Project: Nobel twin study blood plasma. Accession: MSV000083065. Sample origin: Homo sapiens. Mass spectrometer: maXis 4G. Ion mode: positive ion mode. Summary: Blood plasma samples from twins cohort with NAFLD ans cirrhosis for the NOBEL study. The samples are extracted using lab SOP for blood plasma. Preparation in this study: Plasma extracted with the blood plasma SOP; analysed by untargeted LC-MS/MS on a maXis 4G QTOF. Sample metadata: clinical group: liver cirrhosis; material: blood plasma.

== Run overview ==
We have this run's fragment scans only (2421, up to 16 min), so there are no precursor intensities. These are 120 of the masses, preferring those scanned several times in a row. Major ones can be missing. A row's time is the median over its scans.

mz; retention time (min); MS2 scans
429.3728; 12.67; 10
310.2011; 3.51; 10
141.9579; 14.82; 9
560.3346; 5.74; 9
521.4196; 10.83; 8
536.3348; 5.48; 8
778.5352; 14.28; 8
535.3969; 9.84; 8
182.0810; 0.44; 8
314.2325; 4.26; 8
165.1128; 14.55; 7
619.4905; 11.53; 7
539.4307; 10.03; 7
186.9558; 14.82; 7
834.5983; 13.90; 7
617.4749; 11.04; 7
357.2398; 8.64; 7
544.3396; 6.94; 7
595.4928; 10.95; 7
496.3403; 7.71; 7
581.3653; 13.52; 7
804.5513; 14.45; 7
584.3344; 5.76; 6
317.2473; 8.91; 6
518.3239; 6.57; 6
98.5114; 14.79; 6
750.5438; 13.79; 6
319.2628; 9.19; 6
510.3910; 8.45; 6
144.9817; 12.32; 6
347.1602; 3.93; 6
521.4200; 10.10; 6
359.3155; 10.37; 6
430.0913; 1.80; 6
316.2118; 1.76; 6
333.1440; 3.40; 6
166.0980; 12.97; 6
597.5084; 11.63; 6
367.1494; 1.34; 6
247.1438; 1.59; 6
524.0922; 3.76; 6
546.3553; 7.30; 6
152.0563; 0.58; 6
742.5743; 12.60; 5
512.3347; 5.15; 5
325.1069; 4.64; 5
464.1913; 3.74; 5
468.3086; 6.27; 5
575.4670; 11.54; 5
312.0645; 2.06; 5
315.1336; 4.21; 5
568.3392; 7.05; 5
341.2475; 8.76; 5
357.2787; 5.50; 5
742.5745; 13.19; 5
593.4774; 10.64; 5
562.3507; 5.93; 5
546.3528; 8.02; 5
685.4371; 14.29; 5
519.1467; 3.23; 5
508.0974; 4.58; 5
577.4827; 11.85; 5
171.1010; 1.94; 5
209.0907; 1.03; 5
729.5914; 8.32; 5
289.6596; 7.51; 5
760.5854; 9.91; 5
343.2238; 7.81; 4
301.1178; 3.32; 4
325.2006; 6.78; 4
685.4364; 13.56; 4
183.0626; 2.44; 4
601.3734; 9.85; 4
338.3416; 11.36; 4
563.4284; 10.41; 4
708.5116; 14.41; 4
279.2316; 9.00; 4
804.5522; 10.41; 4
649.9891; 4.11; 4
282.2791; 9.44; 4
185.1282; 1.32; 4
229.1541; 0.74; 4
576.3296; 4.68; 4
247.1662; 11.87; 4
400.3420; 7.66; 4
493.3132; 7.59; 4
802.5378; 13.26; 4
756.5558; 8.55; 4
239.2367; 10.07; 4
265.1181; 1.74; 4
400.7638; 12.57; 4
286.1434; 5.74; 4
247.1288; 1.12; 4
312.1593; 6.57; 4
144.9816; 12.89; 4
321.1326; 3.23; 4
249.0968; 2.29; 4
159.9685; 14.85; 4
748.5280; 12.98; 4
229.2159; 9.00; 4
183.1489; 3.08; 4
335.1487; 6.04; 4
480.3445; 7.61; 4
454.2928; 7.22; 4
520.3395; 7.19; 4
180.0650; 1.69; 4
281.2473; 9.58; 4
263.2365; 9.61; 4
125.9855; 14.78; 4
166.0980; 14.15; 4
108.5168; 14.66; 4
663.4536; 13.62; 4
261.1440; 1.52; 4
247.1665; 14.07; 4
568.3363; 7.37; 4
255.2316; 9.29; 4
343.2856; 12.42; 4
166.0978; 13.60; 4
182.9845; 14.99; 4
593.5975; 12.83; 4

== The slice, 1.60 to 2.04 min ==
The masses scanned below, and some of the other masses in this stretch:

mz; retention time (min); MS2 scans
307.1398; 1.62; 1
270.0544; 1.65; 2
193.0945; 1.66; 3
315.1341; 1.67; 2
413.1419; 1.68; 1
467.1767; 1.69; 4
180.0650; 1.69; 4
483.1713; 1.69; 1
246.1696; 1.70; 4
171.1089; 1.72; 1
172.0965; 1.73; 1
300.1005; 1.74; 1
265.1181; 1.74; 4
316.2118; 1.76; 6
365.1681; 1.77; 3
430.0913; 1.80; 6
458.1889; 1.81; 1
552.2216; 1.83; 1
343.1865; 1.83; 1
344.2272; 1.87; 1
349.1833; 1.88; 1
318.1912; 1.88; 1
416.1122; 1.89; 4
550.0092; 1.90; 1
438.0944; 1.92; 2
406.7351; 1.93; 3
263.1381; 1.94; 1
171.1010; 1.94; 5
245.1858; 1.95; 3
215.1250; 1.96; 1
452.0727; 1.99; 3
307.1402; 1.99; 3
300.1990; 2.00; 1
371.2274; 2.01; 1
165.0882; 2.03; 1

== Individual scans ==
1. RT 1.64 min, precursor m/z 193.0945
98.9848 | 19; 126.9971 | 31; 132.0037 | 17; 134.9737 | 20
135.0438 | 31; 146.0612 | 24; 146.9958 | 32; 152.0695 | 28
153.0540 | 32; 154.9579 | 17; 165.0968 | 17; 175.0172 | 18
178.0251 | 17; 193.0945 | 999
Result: Tentative composition C8H14N2NaO2+. This scan alone may not settle the call.

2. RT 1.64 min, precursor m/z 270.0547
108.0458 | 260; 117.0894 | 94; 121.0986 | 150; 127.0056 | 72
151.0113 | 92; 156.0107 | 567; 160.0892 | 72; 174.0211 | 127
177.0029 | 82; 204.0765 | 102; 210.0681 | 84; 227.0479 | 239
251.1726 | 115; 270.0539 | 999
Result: [M+H]+ of C10H11N3O4S; best candidate, uncertain: Sulfamethoxazole hydroxylamine, Cc1cc(NS(=O)(=O)c2ccc(NO)cc2)no1. This scan alone may not settle the call.
Peak formulas, by exact mass: 270.0539 C10H12N3O4S+ precursor; 227.0479 C9H11N2O3S+ (loss of HNCO); 204.0765 C10H10N3O2+ (loss of H2O2S); 174.0211 C6H8NO3S+ (loss of C4H4N2O); 156.0107 C6H6NO2S+; 127.0056 C2H7O4S+
Chance of each structure for C10H11N3O4S [M+H]+: Sulfamethoxazole hydroxylamine, Cc1cc(NS(=O)(=O)c2ccc(NO)cc2)no1: 0.54; 4-amino-N-(5-methoxy-1,2-oxazol-3-yl)benzenesulfonamide, COc1cc(NS(=O)(=O)c2ccc(N)cc2)no1: 0.10; other: 0.36

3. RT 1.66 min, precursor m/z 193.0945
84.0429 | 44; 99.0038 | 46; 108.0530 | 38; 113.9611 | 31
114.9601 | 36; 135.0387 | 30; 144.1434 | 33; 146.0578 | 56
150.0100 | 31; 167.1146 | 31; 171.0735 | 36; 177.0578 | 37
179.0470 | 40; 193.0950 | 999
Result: Tentative composition C8H14N2NaO2+. This scan alone may not settle the call.

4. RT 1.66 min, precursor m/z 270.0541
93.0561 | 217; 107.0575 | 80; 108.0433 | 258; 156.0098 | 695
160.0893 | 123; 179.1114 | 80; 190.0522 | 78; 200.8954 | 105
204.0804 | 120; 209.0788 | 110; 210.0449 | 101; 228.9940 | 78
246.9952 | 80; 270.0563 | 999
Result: Formula: undetermined. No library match.

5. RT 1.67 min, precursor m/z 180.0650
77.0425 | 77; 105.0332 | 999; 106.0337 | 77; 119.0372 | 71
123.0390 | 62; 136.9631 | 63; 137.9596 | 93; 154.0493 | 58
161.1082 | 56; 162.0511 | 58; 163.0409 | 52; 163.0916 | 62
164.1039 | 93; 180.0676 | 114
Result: Composition C9H10NO3+; not identified further. This scan alone may not settle the call.
Peak formulas, by exact mass: 154.0493 C7H8NO3+ (loss of C2H2); 105.0332 C7H5O+ (loss of C2H5NO2)

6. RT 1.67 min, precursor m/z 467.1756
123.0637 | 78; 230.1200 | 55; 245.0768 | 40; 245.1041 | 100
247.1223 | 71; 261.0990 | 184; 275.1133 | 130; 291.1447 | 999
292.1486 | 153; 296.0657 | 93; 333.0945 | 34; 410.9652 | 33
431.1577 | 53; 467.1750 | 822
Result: Likely formula C20H26N4O9 ([M+H]+, ion C20H27N4O9+). Likely class: Organooxygen compounds.
Peak formulas, by exact mass: 467.1750 C20H27N4O9+ precursor; 291.1447 C14H19N4O3+; 275.1133 C13H15N4O3+; 261.0990 C14H15NO4+•; 247.1223 C17H15N2+; 245.1041 C14H15NO3+•

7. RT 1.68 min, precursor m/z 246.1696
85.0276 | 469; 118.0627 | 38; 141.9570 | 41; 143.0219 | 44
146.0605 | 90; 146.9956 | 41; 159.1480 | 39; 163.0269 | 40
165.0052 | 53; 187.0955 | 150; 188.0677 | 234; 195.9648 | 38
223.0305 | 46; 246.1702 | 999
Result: Composition C12H24NO4+; not identified further.
Peak formulas, by exact mass: 246.1702 C12H24NO4+ precursor; 187.0955 C9H15O4+ (loss of C3H9N); 85.0276 C4H5O2+

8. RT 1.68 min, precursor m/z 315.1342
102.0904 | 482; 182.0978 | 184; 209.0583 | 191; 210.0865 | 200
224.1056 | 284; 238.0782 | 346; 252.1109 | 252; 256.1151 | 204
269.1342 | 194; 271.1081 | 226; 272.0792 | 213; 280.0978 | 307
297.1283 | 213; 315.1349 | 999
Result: Formula: undetermined. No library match.

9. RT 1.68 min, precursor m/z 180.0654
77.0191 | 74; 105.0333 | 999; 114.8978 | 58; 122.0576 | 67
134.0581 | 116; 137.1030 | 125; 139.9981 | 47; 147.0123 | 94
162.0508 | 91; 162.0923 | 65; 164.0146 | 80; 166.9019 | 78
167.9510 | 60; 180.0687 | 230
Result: Composition C9H10NO3+; not identified further.
Peak formulas, by exact mass: 105.0333 C7H5O+ (loss of C2H5NO2)

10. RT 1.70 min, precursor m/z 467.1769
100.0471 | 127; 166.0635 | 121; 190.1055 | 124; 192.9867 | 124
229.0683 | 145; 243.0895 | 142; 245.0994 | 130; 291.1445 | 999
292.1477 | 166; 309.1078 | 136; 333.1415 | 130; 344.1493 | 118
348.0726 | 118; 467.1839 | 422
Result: Likely formula C20H26N4O9 ([M+H]+, ion C20H27N4O9+). This scan alone may not settle the call.
Peak formulas, by exact mass: 348.0726 C19H12N2O5+•; 333.1415 C14H23NO8+•; 309.1078 C14H17N2O6+; 291.1445 C14H19N4O3+; 245.0994 C9H15N3O5+•; 229.0683 C8H11N3O5+•; 166.0635 C12H8N+

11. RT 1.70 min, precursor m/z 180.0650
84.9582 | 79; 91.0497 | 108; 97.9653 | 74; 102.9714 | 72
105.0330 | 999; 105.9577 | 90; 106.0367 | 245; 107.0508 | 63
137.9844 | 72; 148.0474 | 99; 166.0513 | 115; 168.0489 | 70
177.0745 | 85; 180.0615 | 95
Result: Composition C9H10NO3+; not identified further. This scan alone may not settle the call.
Peak formulas, by exact mass: 105.0330 C7H5O+ (loss of C2H5NO2)

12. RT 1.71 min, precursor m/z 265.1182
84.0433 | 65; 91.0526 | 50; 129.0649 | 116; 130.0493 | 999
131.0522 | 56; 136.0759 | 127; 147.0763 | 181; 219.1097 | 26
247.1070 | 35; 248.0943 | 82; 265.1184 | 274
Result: Putatively Phenylacetylglutamine (C13H16N2O4, [M+H]+): NC(=O)CCC(NC(=O)Cc1ccccc1)C(=O)O.
Peak formulas, by exact mass: 265.1184 C13H17N2O4+ precursor; 247.1070 C13H15N2O3+ (loss of H2O); 147.0763 C5H11N2O3+ (*NC(CCC(N)=O)C(=O)O); 136.0759 C8H10NO+ (*NC(=O)Cc1ccccc1); 130.0493 C5H8NO3+ (*C(CCC(N)=O)C(=O)O); 129.0649 C5H9N2O2+; 84.0433 C4H6NO+

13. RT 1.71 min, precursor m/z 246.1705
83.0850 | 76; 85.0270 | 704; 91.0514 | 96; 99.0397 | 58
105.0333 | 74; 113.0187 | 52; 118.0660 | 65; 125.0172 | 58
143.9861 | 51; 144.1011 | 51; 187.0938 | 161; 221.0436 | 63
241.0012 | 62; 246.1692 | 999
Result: Tentative composition C12H24NO4+.
Peak formulas, by exact mass: 246.1692 C12H24NO4+ precursor; 144.1011 C7H14NO2+; 105.0333 C7H5O+; 85.0270 C4H5O2+; 83.0850 C6H11+

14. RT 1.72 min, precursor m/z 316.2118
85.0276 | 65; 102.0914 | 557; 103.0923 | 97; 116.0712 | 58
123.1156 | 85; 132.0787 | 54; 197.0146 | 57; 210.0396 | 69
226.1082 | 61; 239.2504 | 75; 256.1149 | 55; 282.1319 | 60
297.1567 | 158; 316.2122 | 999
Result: Tentative composition C16H30NO5+. This scan alone may not settle the call.
Peak formulas, by exact mass: 316.2122 C16H30NO5+ precursor; 123.1156 C9H15+; 102.0914 C5H12NO+; 85.0276 C4H5O2+
Chance of each structure for C16H29NO5 [M+H]+: COC(=O)CCC(=O)OCCN1C(C)(C)CC(O)CC1(C)C: 0.24; C=C(CC(=O)OC)OOCCN1C(C)(C)CC(O)CC1(C)C: 0.05; COC(=O)CCC(=O)OCCN1C(C)(C)CCC(O)C1(C)C: 0.03; other: 0.68

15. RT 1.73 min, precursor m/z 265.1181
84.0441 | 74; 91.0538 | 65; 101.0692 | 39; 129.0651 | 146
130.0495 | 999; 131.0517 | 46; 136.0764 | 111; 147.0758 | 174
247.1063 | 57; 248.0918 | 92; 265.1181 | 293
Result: Phenylacetylglutamine, C13H16N2O4, [M+H]+, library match (level 2). SMILES NC(=O)CCC(NC(=O)Cc1ccccc1)C(=O)O.
Peak formulas, by exact mass: 265.1181 C13H17N2O4+ precursor; 247.1063 C13H15N2O3+ (loss of H2O); 147.0758 C5H11N2O3+ (*NC(CCC(N)=O)C(=O)O); 130.0495 C5H8NO3+ (*C(CCC(N)=O)C(=O)O); 129.0651 C5H9N2O2+; 91.0538 C7H7+ benzyl/tropylium; 84.0441 C4H6NO+

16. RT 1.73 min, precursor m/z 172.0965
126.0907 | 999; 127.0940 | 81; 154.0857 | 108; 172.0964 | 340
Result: Composition C8H14NO3+; not identified further. Likely class: Carboxylic acids and derivatives.
Peak formulas, by exact mass: 172.0964 C8H14NO3+ precursor; 154.0857 C8H12NO2+ (loss of H2O); 126.0907 C7H12NO+ (loss of CH2O2)

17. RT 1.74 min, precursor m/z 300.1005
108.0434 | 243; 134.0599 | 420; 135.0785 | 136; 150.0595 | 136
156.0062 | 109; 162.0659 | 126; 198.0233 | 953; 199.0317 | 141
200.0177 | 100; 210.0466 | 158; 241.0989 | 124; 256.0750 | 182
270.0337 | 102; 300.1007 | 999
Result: Tentative composition C12H18N3O4S+.
Peak formulas, by exact mass: 300.1007 C12H18N3O4S+ precursor; 241.0989 C11H17N2O2S+ (loss of CHNO2); 199.0317 C11H7N2S+; 198.0233 C11H6N2S+•; 162.0659 C8H8N3O+; 135.0785 C7H9N3+•; 134.0599 C8H8NO+; 108.0434 C6H6NO+

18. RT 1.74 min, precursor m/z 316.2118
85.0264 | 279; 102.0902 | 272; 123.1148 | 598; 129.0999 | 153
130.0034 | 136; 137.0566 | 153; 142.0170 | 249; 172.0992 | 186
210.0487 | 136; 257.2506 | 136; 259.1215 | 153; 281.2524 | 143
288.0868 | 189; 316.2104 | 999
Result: Tentative composition C16H30NO5+. This scan alone may not settle the call. Much of the strong signal is not assigned to this ion.

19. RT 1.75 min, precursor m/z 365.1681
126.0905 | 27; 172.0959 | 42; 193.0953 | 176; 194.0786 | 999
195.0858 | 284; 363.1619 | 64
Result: Tentative composition C16H26N2NaO6+.
Peak formulas, by exact mass: 195.0858 C7H15O6+; 194.0786 C8H13NNaO3+; 172.0959 C8H14NO3+

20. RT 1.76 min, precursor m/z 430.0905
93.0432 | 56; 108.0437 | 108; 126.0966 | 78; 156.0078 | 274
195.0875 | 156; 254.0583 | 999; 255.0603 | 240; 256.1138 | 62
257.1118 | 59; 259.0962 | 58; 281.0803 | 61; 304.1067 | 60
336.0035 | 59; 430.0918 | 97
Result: Neutral losses: C6H8O6 to 254.0583. Fragments with one fitting formula: 108.0437 C6H6NO+. Formula: undetermined. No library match.

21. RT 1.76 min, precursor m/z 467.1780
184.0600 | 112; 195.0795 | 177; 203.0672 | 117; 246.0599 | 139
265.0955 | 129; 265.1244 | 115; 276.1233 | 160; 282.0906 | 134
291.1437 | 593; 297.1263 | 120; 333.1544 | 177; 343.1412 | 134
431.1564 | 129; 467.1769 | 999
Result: Likely formula C20H26N4O9 ([M+H]+, ion C20H27N4O9+). This scan alone may not settle the call.
Peak formulas, by exact mass: 467.1769 C20H27N4O9+ precursor; 343.1412 C19H21NO5+•; 333.1544 C16H21N4O4+; 291.1437 C14H19N4O3+; 246.0599 C9H12NO7+; 203.0672 C10H9N3O2+•; 195.0795 C14H11O+; 184.0600 C8H10NO4+

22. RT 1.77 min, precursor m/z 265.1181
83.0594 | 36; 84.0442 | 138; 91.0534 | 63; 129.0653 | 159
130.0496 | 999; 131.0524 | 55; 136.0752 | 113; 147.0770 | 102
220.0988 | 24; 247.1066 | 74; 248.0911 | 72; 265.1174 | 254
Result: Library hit: Phenylacetylglutamine; C13H16N2O4; [M+H]+; NC(=O)CCC(NC(=O)Cc1ccccc1)C(=O)O. Belongs to Carboxylic acids and derivatives.
Peak formulas, by exact mass: 265.1174 C13H17N2O4+ precursor; 248.0911 C13H14NO4+ (loss of NH3); 247.1066 C13H15N2O3+ (loss of H2O); 136.0752 C8H10NO+ (*NC(=O)Cc1ccccc1); 130.0496 C5H8NO3+ (*C(CCC(N)=O)C(=O)O); 129.0653 C5H9N2O2+; 91.0534 C7H7+ benzyl/tropylium; 84.0442 C4H6NO+; 83.0594 C4H7N2+

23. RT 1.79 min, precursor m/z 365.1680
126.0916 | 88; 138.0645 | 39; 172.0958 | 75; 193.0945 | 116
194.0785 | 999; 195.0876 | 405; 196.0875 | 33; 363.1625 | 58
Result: Tentative composition C16H26N2NaO6+.
Peak formulas, by exact mass: 194.0785 C8H13NNaO3+; 193.0945 C8H14N2NaO2+; 172.0958 C8H14NO3+; 126.0916 C7H12NO+

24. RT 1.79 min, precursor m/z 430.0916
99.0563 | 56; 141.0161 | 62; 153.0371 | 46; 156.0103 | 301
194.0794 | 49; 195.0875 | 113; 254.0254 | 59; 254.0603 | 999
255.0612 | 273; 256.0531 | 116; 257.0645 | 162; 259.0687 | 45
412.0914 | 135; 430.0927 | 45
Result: [M+H]+ of C16H19N3O9S; best candidate, uncertain: Cc1cc(N(C2OC(C(=O)O)C(O)C(O)C2O)S(=O)(=O)c2ccc(N)cc2)no1. This scan alone may not settle the call.
Peak formulas, by exact mass: 430.0927 C16H20N3O9S+ precursor; 257.0645 C11H13O7+; 256.0531 C13H10N3OS+; 254.0603 C6H12N3O8+; 195.0875 C10H13NO3+•; 194.0794 C10H12NO3+; 156.0103 C6H6NO2S+
Chance of each structure for C16H19N3O9S [M+H]+: Cc1cc(N(C2OC(C(=O)O)C(O)C(O)C2O)S(=O)(=O)c2ccc(N)cc2)no1: 0.59; Cc1cc(N(C(=O)C2OC(O)C(O)C(O)C2O)S(=O)(=O)c2ccc(N)cc2)no1: 0.03; other: 0.38

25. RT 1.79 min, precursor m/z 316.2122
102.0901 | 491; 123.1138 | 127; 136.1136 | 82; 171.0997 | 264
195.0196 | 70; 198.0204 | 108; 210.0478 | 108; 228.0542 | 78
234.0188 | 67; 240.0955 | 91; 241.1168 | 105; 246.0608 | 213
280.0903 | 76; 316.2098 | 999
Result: Tentative composition C16H30NO5+. This scan alone may not settle the call.

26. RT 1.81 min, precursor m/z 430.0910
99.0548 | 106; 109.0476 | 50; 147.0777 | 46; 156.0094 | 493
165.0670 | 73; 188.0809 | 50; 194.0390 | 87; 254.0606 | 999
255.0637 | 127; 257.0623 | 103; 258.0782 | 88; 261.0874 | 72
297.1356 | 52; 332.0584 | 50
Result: Tentative composition C16H20N3O9S+.
Peak formulas, by exact mass: 258.0782 C11H16NO4S+; 257.0623 C15H13O2S+; 254.0606 C6H12N3O8+; 188.0809 C10H10N3O+; 99.0548 C4H7N2O+

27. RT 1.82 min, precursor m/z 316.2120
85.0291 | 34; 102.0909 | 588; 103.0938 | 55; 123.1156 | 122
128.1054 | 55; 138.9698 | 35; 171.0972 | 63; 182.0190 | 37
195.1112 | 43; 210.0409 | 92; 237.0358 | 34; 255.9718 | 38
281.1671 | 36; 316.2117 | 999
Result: Likely formula C16H29NO5 ([M+H]+, ion C16H30NO5+). This scan alone may not settle the call.
Peak formulas, by exact mass: 316.2117 C16H30NO5+ precursor; 123.1156 C9H15+; 102.0909 C5H12NO+
Chance of each structure for C16H29NO5 [M+H]+: COC(=O)CCC(=O)OCCN1C(C)(C)CC(O)CC1(C)C: 0.28; other: 0.72

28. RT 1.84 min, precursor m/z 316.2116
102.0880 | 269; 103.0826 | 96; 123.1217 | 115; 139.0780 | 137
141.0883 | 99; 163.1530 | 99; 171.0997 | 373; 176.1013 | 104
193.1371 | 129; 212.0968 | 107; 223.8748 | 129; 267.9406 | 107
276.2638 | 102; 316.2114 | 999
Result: Tentative composition C16H30NO5+. This scan alone may not settle the call.

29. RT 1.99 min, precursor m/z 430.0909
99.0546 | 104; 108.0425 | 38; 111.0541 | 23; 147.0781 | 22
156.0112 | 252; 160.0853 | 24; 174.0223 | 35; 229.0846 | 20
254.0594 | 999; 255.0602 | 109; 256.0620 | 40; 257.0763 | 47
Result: [M+H]+ of C16H19N3O9S, probably Cc1cc(N(C2OC(C(=O)O)C(O)C(O)C2O)S(=O)(=O)c2ccc(N)cc2)no1.
Peak formulas, by exact mass: 257.0763 C10H13N2O6+; 254.0594 C12H14O4S+•; 156.0112 C6H6NO2S+ (*S(=O)(=O)c1ccc(N)cc1); 99.0546 C4H7N2O+
Chance of each structure for C16H19N3O9S [M+H]+: Cc1cc(N(C2OC(C(=O)O)C(O)C(O)C2O)S(=O)(=O)c2ccc(N)cc2)no1: 0.71; Cc1cc(N(C(=O)C2OC(O)C(O)C(O)C2O)S(=O)(=O)c2ccc(N)cc2)no1: 0.04; other: 0.25

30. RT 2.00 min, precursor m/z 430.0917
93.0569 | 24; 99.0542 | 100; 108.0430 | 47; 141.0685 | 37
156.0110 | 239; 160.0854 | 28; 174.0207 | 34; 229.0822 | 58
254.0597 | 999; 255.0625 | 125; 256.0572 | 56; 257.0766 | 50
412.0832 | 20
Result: [M+H]+ of C16H19N3O9S, probably Cc1cc(N(C2OC(C(=O)O)C(O)C(O)C2O)S(=O)(=O)c2ccc(N)cc2)no1.
Peak formulas, by exact mass: 257.0766 C10H13N2O6+; 254.0597 C12H14O4S+•; 156.0110 C6H6NO2S+ (*S(=O)(=O)c1ccc(N)cc1); 108.0430 C6H6NO+; 99.0542 C4H7N2O+
Chance of each structure for C16H19N3O9S [M+H]+: Cc1cc(N(C2OC(C(=O)O)C(O)C(O)C2O)S(=O)(=O)c2ccc(N)cc2)no1: 0.71; Cc1cc(N(C(=O)C2OC(O)C(O)C(O)C2O)S(=O)(=O)c2ccc(N)cc2)no1: 0.04; other: 0.25

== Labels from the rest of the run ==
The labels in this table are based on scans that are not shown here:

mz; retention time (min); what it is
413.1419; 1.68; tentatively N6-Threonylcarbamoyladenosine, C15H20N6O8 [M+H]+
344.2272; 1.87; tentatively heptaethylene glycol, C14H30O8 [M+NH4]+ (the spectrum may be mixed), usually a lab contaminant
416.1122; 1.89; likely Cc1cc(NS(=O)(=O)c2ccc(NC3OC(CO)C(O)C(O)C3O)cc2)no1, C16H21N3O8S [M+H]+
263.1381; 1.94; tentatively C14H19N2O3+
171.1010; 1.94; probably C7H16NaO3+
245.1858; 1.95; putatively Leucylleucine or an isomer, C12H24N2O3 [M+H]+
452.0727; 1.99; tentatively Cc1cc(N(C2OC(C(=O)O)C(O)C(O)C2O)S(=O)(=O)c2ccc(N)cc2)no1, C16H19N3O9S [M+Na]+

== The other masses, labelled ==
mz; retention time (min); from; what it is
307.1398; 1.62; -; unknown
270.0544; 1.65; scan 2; tentatively Sulfamethoxazole hydroxylamine, C10H11N3O4S [M+H]+
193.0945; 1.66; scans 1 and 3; tentatively C8H14N2NaO2+
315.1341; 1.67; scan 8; unknown
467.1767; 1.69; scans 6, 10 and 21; probably C20H26N4O9 [M+H]+
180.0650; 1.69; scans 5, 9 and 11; probably C9H10NO3+
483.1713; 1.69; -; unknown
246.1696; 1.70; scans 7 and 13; C12H24NO4+
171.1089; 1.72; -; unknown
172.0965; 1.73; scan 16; C8H14NO3+
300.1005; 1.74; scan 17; tentatively C12H18N3O4S+
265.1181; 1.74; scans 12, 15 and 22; putatively Phenylacetylglutamine, C13H16N2O4 [M+H]+
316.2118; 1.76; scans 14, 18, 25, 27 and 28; probably C16H29NO5 [M+H]+
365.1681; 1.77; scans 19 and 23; tentatively C16H26N2NaO6+
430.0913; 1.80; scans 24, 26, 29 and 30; likely Cc1cc(N(C2OC(C(=O)O)C(O)C(O)C2O)S(=O)(=O)c2ccc(N)cc2)no1, C16H19N3O9S [M+H]+
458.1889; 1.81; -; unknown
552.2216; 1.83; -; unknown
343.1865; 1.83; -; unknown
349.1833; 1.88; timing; probably [M+Na]+ of the molecule that gives 344.2272 (tentatively heptaethylene glycol), usually a lab contaminant
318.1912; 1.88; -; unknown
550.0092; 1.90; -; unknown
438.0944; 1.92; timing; probably [M+Na]+ of the molecule that gives 416.1122 (C16H21N3O8S)
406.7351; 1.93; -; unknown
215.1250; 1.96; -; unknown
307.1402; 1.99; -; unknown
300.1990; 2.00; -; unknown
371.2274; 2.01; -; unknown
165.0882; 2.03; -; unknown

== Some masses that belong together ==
- At 1.87 min, 2 masses probably come from one molecule, tentatively heptaethylene glycol (C14H30O8), usually a lab contaminant: 344.2272 [M+NH4]+ and 349.1833 [M+Na]+.
- At 1.89 min, 2 masses probably come from one molecule, likely Cc1cc(NS(=O)(=O)c2ccc(NC3OC(CO)C(O)C(O)C3O)cc2)no1 (C16H21N3O8S): 416.1122 [M+H]+ and 438.0944 [M+Na]+.